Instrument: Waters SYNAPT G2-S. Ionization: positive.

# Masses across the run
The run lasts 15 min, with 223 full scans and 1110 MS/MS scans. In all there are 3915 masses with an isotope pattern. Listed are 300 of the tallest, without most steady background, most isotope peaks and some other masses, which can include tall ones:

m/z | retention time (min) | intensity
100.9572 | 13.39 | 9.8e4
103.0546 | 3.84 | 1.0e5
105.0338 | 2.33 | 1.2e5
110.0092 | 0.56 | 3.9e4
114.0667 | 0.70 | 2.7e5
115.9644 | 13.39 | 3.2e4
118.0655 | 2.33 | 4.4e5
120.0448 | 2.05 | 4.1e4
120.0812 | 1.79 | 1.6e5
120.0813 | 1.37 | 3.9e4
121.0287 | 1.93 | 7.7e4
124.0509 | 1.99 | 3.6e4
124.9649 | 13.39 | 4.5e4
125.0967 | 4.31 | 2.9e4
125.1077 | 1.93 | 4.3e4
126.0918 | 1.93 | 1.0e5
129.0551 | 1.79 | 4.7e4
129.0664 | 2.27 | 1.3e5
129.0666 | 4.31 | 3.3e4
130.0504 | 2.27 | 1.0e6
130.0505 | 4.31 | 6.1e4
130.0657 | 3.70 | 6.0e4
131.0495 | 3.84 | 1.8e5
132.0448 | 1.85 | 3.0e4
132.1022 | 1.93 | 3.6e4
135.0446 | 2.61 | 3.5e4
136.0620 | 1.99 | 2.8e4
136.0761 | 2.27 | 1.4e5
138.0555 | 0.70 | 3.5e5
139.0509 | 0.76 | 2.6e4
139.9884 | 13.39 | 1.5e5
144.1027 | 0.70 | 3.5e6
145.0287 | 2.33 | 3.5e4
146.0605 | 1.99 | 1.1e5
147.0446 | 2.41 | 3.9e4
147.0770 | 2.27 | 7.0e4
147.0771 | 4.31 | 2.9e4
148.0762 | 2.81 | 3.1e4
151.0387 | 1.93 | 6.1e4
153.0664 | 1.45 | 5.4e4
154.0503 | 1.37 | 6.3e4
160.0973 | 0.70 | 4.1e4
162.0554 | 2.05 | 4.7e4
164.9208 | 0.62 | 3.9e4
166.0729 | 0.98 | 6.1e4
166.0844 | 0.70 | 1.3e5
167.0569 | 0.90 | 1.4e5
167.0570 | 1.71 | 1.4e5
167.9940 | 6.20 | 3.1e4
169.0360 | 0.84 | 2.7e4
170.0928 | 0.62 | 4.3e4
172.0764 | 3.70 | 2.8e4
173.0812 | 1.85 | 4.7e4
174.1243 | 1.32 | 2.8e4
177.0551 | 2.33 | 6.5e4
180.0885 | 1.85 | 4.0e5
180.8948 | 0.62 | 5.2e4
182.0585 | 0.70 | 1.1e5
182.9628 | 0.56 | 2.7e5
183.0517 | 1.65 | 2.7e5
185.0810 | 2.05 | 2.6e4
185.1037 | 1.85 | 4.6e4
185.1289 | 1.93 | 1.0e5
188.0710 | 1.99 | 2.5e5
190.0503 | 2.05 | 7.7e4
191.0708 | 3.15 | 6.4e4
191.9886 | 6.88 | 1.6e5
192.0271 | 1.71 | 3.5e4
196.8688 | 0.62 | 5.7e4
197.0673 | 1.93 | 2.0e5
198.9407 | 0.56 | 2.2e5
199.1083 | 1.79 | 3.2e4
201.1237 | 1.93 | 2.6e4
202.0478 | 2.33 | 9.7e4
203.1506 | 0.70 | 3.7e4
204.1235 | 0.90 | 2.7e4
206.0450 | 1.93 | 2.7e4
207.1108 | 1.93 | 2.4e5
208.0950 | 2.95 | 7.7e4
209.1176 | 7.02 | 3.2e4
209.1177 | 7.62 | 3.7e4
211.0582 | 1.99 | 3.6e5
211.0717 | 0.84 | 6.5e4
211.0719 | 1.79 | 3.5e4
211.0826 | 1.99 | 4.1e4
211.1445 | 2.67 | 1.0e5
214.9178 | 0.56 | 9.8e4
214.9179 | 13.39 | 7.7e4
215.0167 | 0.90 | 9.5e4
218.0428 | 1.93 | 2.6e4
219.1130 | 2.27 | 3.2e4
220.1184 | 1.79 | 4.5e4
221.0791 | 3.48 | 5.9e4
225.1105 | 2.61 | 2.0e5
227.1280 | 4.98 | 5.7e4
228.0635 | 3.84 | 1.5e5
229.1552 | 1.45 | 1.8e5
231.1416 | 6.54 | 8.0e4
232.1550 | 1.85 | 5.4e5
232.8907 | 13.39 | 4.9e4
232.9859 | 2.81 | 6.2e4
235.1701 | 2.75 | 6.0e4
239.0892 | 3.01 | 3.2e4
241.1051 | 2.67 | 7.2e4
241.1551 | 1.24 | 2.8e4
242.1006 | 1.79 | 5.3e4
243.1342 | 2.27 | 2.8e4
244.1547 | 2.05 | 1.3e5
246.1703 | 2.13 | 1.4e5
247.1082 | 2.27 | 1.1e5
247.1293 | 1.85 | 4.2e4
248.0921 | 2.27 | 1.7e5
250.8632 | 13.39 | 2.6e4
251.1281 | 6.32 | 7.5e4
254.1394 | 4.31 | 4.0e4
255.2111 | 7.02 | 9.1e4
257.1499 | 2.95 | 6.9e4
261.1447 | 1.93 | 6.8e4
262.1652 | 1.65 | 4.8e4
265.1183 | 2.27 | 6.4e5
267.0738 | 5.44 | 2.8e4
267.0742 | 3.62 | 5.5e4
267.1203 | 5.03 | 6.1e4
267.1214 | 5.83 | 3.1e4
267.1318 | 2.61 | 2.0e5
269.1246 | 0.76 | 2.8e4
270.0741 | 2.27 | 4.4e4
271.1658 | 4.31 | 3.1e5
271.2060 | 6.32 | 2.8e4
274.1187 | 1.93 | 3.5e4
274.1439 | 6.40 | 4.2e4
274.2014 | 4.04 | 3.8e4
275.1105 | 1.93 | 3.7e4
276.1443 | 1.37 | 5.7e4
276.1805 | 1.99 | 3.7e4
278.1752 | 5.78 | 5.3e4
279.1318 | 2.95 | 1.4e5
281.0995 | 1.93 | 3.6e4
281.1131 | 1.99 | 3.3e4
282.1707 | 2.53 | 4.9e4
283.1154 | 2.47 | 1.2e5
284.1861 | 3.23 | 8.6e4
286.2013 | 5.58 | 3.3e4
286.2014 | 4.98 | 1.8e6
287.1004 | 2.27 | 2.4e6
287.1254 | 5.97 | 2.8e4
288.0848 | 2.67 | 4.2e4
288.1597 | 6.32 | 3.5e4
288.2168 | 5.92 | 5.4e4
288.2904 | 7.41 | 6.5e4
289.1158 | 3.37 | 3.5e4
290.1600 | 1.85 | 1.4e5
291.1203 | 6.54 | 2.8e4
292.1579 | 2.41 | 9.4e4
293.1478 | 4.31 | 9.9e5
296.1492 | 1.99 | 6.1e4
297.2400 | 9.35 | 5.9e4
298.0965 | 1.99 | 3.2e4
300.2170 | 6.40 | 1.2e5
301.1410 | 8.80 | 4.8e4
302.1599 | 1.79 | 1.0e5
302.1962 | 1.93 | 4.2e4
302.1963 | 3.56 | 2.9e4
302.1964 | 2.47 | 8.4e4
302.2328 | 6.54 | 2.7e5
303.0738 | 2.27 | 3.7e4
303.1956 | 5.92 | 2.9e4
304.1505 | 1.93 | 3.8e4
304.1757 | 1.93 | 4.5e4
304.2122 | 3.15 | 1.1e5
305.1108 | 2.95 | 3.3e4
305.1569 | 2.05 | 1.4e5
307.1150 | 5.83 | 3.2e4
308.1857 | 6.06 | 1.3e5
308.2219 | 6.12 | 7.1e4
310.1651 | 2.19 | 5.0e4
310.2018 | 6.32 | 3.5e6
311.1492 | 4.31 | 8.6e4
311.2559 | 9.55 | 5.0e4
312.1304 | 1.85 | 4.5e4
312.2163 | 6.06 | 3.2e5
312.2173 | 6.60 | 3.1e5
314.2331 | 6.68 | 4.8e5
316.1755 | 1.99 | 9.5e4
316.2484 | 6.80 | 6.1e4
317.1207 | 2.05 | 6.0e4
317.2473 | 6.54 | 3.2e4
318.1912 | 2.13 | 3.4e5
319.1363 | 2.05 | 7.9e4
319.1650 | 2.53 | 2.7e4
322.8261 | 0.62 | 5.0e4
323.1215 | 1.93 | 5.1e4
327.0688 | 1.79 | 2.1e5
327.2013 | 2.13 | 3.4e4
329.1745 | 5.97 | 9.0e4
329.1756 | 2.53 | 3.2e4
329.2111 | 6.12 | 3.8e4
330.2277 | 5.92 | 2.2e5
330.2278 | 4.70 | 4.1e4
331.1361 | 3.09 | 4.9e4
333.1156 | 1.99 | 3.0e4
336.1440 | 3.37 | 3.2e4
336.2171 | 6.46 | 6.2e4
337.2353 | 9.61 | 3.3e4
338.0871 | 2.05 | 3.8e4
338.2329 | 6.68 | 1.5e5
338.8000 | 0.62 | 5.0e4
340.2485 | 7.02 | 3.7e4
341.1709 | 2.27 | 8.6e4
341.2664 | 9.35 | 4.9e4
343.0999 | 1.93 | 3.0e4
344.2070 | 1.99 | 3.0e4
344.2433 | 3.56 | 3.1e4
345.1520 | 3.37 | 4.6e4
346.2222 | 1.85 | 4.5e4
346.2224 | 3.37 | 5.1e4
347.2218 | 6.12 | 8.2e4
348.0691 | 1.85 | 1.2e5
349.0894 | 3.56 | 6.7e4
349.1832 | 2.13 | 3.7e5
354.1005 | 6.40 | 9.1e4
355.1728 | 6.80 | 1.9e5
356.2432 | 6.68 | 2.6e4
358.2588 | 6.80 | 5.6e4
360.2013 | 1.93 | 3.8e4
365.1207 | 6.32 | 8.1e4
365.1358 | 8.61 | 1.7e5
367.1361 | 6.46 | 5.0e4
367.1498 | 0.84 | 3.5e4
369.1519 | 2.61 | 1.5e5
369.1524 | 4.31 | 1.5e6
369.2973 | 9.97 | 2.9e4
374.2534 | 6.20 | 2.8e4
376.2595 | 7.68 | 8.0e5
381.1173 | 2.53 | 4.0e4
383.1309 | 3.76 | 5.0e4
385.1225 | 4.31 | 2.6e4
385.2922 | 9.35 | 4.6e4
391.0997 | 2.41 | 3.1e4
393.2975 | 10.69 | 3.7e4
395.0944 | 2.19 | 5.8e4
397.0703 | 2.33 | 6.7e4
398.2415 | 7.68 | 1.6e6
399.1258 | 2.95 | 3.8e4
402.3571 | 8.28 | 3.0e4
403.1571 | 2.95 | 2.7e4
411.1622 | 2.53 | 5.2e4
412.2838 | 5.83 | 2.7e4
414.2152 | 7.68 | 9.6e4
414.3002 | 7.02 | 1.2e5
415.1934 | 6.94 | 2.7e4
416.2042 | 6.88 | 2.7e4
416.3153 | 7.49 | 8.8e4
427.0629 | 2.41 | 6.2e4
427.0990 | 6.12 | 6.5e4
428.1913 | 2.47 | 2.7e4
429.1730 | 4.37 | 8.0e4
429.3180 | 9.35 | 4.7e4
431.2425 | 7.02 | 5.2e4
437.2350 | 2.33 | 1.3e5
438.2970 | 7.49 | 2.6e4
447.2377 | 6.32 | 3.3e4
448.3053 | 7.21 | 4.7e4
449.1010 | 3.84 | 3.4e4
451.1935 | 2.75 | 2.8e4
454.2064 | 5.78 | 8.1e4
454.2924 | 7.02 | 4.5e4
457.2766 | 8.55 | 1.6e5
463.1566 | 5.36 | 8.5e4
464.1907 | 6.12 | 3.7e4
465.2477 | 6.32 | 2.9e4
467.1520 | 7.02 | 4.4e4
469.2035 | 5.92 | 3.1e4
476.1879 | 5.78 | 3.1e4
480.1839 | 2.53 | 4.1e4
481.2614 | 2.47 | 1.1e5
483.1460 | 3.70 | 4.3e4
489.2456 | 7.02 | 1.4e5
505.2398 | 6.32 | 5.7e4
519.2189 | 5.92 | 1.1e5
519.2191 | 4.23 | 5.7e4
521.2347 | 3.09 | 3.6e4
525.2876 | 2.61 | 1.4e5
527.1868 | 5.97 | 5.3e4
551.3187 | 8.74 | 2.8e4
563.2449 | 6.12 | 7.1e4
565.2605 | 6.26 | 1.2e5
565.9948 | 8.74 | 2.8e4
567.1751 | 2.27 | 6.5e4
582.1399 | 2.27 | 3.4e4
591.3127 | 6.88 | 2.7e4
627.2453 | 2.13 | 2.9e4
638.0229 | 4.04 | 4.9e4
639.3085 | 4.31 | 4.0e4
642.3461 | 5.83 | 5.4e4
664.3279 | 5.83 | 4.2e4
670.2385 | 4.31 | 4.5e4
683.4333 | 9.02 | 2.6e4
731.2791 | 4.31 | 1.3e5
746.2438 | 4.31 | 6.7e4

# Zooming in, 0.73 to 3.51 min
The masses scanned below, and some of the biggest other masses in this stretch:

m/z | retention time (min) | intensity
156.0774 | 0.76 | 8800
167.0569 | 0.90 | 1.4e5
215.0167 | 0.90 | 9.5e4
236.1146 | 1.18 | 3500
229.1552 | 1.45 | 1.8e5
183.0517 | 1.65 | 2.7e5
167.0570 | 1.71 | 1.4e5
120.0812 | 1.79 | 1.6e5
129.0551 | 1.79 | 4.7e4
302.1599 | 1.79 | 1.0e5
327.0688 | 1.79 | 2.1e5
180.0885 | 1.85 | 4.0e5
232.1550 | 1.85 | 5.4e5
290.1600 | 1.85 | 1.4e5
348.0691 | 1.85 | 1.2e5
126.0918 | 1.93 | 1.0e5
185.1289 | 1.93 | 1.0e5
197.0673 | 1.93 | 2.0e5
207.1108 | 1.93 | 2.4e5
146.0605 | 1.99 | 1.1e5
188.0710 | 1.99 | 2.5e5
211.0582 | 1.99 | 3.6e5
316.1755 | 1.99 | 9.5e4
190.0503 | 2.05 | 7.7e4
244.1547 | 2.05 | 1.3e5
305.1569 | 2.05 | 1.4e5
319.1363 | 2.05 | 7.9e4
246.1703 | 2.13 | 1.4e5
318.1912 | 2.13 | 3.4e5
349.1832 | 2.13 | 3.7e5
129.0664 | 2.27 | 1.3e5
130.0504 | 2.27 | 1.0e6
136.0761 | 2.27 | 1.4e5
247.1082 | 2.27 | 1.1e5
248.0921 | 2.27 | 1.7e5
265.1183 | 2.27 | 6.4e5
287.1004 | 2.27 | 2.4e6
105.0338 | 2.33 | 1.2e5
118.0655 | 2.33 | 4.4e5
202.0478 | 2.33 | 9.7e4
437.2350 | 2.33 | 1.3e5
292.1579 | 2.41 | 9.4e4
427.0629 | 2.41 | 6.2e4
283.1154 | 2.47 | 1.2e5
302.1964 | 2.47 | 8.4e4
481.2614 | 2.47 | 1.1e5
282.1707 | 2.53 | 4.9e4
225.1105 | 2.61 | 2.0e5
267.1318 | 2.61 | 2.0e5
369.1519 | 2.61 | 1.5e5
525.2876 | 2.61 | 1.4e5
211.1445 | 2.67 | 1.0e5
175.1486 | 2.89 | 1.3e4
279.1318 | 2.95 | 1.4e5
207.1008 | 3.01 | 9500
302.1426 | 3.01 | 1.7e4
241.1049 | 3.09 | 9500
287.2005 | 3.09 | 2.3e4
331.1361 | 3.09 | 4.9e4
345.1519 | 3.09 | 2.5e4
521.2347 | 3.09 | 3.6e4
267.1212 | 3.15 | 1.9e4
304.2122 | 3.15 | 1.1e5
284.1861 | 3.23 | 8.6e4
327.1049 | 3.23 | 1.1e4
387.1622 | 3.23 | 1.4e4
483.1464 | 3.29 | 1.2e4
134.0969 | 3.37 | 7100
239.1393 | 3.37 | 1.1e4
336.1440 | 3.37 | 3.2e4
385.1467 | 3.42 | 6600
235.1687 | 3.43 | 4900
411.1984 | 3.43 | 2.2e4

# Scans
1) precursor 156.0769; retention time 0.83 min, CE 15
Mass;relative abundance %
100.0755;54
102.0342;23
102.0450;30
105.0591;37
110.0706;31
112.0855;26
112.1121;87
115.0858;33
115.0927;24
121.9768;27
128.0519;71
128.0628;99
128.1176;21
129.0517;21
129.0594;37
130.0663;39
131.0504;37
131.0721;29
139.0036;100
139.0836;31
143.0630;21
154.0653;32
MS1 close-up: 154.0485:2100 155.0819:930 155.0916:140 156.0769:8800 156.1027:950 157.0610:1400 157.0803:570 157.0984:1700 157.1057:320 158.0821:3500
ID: Ion formula probably C6H10N3O2+. Much of the strong signal is not assigned to this ion.

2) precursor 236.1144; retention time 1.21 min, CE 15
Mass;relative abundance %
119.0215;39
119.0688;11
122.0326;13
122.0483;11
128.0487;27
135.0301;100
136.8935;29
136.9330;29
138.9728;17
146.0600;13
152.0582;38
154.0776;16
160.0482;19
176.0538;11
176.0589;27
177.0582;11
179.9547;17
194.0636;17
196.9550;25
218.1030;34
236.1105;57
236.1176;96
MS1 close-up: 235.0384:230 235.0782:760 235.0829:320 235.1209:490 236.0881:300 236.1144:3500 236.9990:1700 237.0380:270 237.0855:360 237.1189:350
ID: Ion formula probably C10H14N5O2+. The call may need more than this one scan.
Possible structures for C10H13N5O2 [M+H]+ (probability):
- 3-methyl-N-(6-oxo-1,7-dihydropurin-2-yl)butanamide, CC(C)CC(=O)Nc1nc2nc[nH]c2c(=O)[nH]1: 10%
- N-(6-oxo-1,7-dihydropurin-2-yl)pentanamide, CCCCC(=O)Nc1nc2nc[nH]c2c(=O)[nH]1: 3%
- not listed: 87%
Annotated peaks:
- 218.1030 = C10H12N5O+ (H2O lost)
- 135.0301 = C5H3N4O+

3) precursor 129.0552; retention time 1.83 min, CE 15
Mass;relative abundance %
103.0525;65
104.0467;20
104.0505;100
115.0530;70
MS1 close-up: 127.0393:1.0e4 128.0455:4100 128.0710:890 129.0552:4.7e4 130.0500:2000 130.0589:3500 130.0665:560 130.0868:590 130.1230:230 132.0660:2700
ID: Ion formula probably C6H9O3+. Possibly formed in the source. Much of the strong signal is not assigned to this ion.

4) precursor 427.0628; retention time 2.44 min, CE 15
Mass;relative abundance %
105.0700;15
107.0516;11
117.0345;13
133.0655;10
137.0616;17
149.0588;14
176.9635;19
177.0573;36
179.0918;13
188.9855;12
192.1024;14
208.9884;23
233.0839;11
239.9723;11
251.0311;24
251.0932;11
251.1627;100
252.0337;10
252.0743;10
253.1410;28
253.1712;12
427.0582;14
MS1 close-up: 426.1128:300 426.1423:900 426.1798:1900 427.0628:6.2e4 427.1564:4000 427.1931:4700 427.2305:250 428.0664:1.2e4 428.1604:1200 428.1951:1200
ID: Neutral losses: C6H8O6 to 251.0311. By mass alone: 105.0700 C8H9+. No formula scored well. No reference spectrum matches.

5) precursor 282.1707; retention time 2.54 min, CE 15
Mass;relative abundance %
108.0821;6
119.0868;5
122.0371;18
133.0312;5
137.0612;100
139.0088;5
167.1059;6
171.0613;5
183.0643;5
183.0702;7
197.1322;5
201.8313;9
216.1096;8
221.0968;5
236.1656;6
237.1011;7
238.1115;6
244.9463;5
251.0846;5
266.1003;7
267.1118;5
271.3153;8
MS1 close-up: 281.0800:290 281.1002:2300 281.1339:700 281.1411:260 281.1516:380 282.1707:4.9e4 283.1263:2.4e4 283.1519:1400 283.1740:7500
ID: Ion formula probably C15H24NO4+.
Annotated peaks:
- 236.1656 = C14H22NO2+ (CH2O2 lost)
- 183.0643 = C9H11O4+ (C6H13N lost)
- 167.1059 = C10H15O2+
- 137.0612 = C8H9O2+
- 119.0868 = C9H11+
- 108.0821 = C7H10N+

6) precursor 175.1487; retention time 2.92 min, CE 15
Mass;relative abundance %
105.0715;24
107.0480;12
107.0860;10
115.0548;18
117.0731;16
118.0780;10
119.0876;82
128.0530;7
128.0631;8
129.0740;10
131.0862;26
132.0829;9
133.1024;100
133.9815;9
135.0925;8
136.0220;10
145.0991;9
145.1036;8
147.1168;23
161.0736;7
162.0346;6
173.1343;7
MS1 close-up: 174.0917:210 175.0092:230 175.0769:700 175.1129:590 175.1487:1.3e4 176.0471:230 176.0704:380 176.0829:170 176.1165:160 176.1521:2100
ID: Ion formula probably C13H19+. Possibly formed in the source. Much of the strong signal is not assigned to this ion.

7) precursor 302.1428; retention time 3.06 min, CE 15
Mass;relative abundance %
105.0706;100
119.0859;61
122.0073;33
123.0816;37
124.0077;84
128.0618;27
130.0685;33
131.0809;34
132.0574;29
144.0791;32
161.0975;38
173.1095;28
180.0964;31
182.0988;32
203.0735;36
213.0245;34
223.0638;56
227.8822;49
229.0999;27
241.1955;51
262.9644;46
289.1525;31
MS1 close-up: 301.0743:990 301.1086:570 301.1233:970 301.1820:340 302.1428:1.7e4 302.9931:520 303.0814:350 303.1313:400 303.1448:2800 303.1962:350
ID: By mass alone: 131.0809 C5H11N2O2+, 123.0816 C8H11O+, 119.0859 C9H11+, 105.0706 C8H9+. Ranked ion formulas (unconfirmed): C14H24NO4S+, score 0.25. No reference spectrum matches.

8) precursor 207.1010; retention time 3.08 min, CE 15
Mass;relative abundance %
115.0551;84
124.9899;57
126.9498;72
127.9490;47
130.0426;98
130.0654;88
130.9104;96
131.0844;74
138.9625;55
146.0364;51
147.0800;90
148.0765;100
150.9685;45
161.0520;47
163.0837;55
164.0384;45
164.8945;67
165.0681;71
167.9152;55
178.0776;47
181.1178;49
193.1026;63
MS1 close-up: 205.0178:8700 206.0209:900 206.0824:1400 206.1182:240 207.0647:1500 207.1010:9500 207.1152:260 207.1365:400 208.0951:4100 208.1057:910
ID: Ion formula probably C12H15O3+. The call may need more than this one scan. Much of the strong signal is not assigned to this ion.

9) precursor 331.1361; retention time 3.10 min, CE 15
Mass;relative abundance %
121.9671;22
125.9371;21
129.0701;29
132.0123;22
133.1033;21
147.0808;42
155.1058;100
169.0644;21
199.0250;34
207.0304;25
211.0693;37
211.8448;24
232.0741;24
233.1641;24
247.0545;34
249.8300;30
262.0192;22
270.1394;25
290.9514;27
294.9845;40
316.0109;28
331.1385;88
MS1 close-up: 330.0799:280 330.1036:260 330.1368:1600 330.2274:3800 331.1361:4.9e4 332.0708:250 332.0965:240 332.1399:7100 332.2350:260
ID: Neutral losses: C6H8O6 to 155.1058. By mass alone: 129.0701 C10H9+. No formula scored well. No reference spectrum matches.

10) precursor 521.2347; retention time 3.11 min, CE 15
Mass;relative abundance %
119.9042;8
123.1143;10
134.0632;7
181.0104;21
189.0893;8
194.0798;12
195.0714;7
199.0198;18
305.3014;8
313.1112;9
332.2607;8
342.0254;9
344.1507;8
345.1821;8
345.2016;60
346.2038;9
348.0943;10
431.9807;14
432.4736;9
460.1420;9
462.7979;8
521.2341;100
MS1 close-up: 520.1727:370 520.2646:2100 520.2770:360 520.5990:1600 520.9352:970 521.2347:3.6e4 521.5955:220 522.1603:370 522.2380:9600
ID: Neutral losses: C6H8O6 to 345.2016. Ranked ion formulas (unconfirmed): C22H37N2O12+, score 0.09. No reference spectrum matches.

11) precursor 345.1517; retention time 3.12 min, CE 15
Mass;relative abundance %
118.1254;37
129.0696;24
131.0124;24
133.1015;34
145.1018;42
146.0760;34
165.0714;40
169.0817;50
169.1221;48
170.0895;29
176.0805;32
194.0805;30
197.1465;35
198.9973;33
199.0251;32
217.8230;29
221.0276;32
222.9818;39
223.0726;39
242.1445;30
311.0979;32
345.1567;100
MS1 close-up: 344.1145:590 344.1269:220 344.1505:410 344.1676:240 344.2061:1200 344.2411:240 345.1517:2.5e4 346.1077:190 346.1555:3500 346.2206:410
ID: Ion formula probably C14H26NaO8+. A better scan would help confirm this. Much of the strong signal is not assigned to this ion.

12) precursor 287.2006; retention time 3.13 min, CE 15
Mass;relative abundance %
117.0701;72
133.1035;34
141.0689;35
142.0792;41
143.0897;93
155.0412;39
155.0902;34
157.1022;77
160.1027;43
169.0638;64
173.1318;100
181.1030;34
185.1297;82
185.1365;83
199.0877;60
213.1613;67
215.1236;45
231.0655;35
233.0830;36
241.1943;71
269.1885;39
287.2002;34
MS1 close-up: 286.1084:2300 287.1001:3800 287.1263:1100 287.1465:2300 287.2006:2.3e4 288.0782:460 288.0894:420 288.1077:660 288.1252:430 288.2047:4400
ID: Ion formula probably C19H27O2+. Much of the strong signal is not assigned to this ion.

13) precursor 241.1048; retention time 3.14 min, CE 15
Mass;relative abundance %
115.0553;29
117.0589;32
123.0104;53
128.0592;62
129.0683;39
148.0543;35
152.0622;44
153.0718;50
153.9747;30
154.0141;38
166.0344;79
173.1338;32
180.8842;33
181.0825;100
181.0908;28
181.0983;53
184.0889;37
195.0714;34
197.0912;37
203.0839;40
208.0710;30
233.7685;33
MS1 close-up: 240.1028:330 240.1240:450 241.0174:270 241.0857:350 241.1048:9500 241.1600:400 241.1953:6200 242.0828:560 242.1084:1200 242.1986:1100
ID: Neutral losses: C2H4O2 to 181.0825. By mass alone: 115.0553 C9H7+. No formula scored well. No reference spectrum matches. The spectrum may be mixed.

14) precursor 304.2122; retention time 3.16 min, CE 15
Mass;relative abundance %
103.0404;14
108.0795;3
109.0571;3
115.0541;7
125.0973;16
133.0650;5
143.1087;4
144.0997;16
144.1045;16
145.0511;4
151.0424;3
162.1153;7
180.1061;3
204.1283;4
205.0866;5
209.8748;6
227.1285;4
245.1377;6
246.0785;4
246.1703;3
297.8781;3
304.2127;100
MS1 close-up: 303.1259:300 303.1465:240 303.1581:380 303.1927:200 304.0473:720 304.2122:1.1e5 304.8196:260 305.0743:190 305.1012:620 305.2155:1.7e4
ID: Ion formula probably C15H30NO5+. A better scan would help confirm this.

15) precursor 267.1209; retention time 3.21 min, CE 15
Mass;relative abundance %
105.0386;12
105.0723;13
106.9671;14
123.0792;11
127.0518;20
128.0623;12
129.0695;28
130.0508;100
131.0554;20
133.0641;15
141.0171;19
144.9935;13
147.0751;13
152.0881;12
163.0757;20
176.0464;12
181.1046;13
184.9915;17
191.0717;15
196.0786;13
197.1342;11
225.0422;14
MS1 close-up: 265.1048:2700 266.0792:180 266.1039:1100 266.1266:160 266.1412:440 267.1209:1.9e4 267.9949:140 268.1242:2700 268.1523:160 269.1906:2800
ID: Ion formula probably C14H19O5+. A better scan would help confirm this. Much of the strong signal is not assigned to this ion.

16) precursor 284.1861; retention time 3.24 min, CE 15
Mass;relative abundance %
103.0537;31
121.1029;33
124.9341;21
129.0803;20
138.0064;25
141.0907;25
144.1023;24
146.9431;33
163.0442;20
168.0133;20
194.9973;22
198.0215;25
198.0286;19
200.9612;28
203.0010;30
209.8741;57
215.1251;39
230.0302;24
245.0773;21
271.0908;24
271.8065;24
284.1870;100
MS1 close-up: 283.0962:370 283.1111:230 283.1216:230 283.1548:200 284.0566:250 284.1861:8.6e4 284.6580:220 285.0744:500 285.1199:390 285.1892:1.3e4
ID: Ion formula probably C15H26NO4+. A better scan would help confirm this. Much of the strong signal is not assigned to this ion.

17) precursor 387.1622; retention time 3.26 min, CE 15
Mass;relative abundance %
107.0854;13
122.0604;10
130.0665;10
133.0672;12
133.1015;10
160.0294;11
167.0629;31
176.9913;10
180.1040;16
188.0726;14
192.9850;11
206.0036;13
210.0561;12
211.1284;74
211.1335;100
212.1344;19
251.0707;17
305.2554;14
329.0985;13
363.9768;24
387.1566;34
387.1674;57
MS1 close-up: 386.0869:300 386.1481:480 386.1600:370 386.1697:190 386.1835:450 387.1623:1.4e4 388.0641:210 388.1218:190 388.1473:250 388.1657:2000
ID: The ion is C16H28NaO9+. A better scan would help confirm this.

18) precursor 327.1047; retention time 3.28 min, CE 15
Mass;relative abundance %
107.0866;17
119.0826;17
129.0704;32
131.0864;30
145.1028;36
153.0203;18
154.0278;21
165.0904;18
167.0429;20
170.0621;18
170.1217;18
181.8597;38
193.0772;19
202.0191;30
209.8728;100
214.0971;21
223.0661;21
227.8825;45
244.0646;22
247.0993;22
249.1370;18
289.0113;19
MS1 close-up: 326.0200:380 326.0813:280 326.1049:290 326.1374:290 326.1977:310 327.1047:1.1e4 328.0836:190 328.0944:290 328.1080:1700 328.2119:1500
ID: By mass alone: 131.0864 C10H11+, 129.0704 C10H9+, 107.0866 C8H11+. No formula scored well. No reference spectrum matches.

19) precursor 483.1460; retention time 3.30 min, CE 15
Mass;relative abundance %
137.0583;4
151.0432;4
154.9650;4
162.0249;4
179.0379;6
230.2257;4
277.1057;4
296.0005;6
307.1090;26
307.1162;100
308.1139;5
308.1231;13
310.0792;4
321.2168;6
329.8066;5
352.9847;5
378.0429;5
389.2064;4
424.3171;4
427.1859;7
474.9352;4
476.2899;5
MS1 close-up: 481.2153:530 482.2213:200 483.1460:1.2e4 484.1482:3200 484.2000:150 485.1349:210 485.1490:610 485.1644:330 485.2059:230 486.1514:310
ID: Ion formula probably C20H28NaO12+. A better scan would help confirm this.
Annotated peaks:
- 307.1162 = C14H20NaO6+

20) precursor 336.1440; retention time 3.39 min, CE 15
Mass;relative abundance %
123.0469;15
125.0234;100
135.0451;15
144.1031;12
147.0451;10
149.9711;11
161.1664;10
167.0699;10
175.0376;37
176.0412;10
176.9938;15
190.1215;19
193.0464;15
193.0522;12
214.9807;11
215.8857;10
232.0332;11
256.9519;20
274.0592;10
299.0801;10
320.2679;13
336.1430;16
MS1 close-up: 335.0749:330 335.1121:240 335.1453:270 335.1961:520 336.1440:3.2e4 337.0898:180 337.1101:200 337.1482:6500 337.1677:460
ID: By mass alone: 161.1664 C8H21N2O+, 144.1031 C7H14NO2+. No formula scored well. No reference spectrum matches.

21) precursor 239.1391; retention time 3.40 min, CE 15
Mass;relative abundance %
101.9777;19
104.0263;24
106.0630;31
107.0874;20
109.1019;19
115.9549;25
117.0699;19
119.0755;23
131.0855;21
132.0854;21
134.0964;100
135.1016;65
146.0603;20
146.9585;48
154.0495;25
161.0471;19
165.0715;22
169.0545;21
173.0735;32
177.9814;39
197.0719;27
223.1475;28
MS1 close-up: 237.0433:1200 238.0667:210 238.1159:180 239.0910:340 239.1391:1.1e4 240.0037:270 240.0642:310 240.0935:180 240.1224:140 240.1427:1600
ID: The ion is C12H19N2O3+. A better scan would help confirm this.

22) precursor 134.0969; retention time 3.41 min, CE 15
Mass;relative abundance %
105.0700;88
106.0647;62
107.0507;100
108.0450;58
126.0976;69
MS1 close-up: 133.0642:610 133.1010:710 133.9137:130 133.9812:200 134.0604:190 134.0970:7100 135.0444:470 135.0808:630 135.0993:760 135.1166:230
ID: Comes out with scan 21, which has this ion among its fragments, so it may be a piece formed before the scan. Going by this scan only: Ion formula probably C9H12N+. Much of the strong signal is not assigned to this ion.

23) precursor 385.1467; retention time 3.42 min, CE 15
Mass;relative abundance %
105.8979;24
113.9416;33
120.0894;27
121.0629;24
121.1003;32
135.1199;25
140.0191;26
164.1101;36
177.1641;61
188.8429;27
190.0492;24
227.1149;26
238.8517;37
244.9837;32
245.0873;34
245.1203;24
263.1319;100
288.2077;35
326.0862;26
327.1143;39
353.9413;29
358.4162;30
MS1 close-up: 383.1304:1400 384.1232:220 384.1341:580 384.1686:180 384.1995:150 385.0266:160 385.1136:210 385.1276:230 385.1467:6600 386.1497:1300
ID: The ion is C16H26NaO9+. A better scan would help confirm this. Much of the strong signal is not assigned to this ion.

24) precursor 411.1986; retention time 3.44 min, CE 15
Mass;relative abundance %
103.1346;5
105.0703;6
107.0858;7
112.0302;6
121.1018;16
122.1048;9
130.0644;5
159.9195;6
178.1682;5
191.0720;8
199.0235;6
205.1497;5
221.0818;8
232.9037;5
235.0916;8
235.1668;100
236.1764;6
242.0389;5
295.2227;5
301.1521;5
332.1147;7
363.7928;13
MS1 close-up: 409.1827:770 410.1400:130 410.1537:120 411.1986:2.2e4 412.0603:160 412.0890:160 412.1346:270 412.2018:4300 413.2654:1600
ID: Ion formula probably C19H32NaO8+.
Annotated peaks:
- 295.2227 = C16H32NaO3+
- 235.1668 = C13H24NaO2+
- 221.0818 = C12H13O4+
- 199.0235 = C8H7O6+
- 191.0720 = C11H11O3+
- 121.1018 = C9H13+
- 107.0858 = C8H11+
- 105.0703 = C8H9+

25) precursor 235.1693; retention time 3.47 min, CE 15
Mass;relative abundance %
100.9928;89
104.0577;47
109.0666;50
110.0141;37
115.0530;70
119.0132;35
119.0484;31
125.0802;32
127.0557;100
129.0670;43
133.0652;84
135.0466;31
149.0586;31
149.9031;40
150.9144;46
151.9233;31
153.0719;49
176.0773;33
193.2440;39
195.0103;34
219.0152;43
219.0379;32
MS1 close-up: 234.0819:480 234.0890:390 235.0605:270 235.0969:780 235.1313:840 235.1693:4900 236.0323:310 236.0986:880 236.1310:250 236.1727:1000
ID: Ion formula probably C15H23O2+. Much of the strong signal is not assigned to this ion.

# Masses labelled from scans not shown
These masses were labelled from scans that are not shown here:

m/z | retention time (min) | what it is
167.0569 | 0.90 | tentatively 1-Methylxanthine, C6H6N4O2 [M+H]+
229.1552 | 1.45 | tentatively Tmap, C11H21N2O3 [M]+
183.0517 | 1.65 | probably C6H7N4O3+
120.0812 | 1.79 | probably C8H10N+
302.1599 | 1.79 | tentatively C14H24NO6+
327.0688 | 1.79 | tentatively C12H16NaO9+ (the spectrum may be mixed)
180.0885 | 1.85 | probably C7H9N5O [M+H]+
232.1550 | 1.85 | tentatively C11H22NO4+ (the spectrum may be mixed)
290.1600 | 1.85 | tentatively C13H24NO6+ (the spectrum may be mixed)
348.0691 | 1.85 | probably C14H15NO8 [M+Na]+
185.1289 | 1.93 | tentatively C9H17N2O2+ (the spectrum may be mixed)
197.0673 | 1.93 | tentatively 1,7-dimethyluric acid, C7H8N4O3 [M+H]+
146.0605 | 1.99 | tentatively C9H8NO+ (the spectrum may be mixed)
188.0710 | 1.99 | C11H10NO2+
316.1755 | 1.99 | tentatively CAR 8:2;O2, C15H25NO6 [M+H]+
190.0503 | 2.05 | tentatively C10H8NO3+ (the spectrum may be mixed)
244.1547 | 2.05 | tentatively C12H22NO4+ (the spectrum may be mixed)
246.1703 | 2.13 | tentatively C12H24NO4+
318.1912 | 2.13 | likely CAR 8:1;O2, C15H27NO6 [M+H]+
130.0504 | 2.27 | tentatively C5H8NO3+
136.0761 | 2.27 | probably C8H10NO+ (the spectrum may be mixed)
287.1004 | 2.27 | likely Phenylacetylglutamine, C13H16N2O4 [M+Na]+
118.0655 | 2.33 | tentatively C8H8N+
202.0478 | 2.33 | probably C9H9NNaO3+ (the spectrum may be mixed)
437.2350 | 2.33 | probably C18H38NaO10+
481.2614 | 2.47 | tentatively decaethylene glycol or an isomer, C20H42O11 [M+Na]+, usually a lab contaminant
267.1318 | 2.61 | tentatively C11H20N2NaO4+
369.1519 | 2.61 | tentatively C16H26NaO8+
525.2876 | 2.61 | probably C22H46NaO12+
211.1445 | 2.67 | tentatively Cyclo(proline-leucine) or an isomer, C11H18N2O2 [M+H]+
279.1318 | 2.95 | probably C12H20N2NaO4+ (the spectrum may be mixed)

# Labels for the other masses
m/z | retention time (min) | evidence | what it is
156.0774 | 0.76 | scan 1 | tentatively C6H10N3O2+ (the spectrum may be mixed)
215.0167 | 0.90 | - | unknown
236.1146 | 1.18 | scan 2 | tentatively C10H14N5O2+
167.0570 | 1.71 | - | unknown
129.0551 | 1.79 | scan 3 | tentatively C6H9O3+ (the spectrum may be mixed)
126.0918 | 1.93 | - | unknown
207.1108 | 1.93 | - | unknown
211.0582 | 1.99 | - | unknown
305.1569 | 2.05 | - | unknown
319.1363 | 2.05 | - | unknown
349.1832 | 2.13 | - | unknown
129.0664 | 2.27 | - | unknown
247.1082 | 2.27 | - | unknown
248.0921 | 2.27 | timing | probably [M+H-NH3]+ of the molecule that gives 287.1004 (likely Phenylacetylglutamine)
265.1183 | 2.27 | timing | probably [M+H]+ of the molecule that gives 287.1004 (likely Phenylacetylglutamine)
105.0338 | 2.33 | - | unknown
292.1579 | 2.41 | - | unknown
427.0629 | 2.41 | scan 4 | unknown
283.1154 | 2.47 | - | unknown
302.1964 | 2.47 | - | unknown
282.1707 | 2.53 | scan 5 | tentatively C15H24NO4+
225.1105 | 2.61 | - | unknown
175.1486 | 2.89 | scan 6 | tentatively C13H19+ (the spectrum may be mixed)
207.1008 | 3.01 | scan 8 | tentatively C12H15O3+ (the spectrum may be mixed)
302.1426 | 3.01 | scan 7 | unknown
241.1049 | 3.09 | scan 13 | unknown
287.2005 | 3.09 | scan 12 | tentatively C19H27O2+ (the spectrum may be mixed)
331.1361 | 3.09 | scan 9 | unknown
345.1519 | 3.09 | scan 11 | tentatively C14H26NaO8+ (the spectrum may be mixed)
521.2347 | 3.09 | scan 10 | unknown
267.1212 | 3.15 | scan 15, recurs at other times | tentatively C14H19O5+ (the spectrum may be mixed) (perhaps background, or a peak's tail)
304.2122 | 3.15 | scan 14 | tentatively C15H30NO5+
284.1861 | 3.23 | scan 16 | tentatively C15H26NO4+ (the spectrum may be mixed)
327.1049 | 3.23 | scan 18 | unknown
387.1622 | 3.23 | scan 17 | probably C16H28NaO9+
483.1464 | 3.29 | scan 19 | tentatively C20H28NaO12+
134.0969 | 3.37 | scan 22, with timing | C9H12N+, probably an in-source fragment of the molecule that gives 239.1393 (C12H19N2O3+)
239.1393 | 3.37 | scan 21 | probably C12H19N2O3+
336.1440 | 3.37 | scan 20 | unknown
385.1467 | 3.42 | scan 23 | probably C16H26NaO9+ (the spectrum may be mixed)
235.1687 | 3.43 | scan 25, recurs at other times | tentatively C15H23O2+ (the spectrum may be mixed) (perhaps background, or a peak's tail)
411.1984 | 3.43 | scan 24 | tentatively C19H32NaO8+

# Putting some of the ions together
- At 2.27 min, 3 masses probably come from one molecule, likely Phenylacetylglutamine (C13H16N2O4): 287.1004 [M+Na]+, 265.1183 [M+H]+ and 248.0921 [M+H-NH3]+.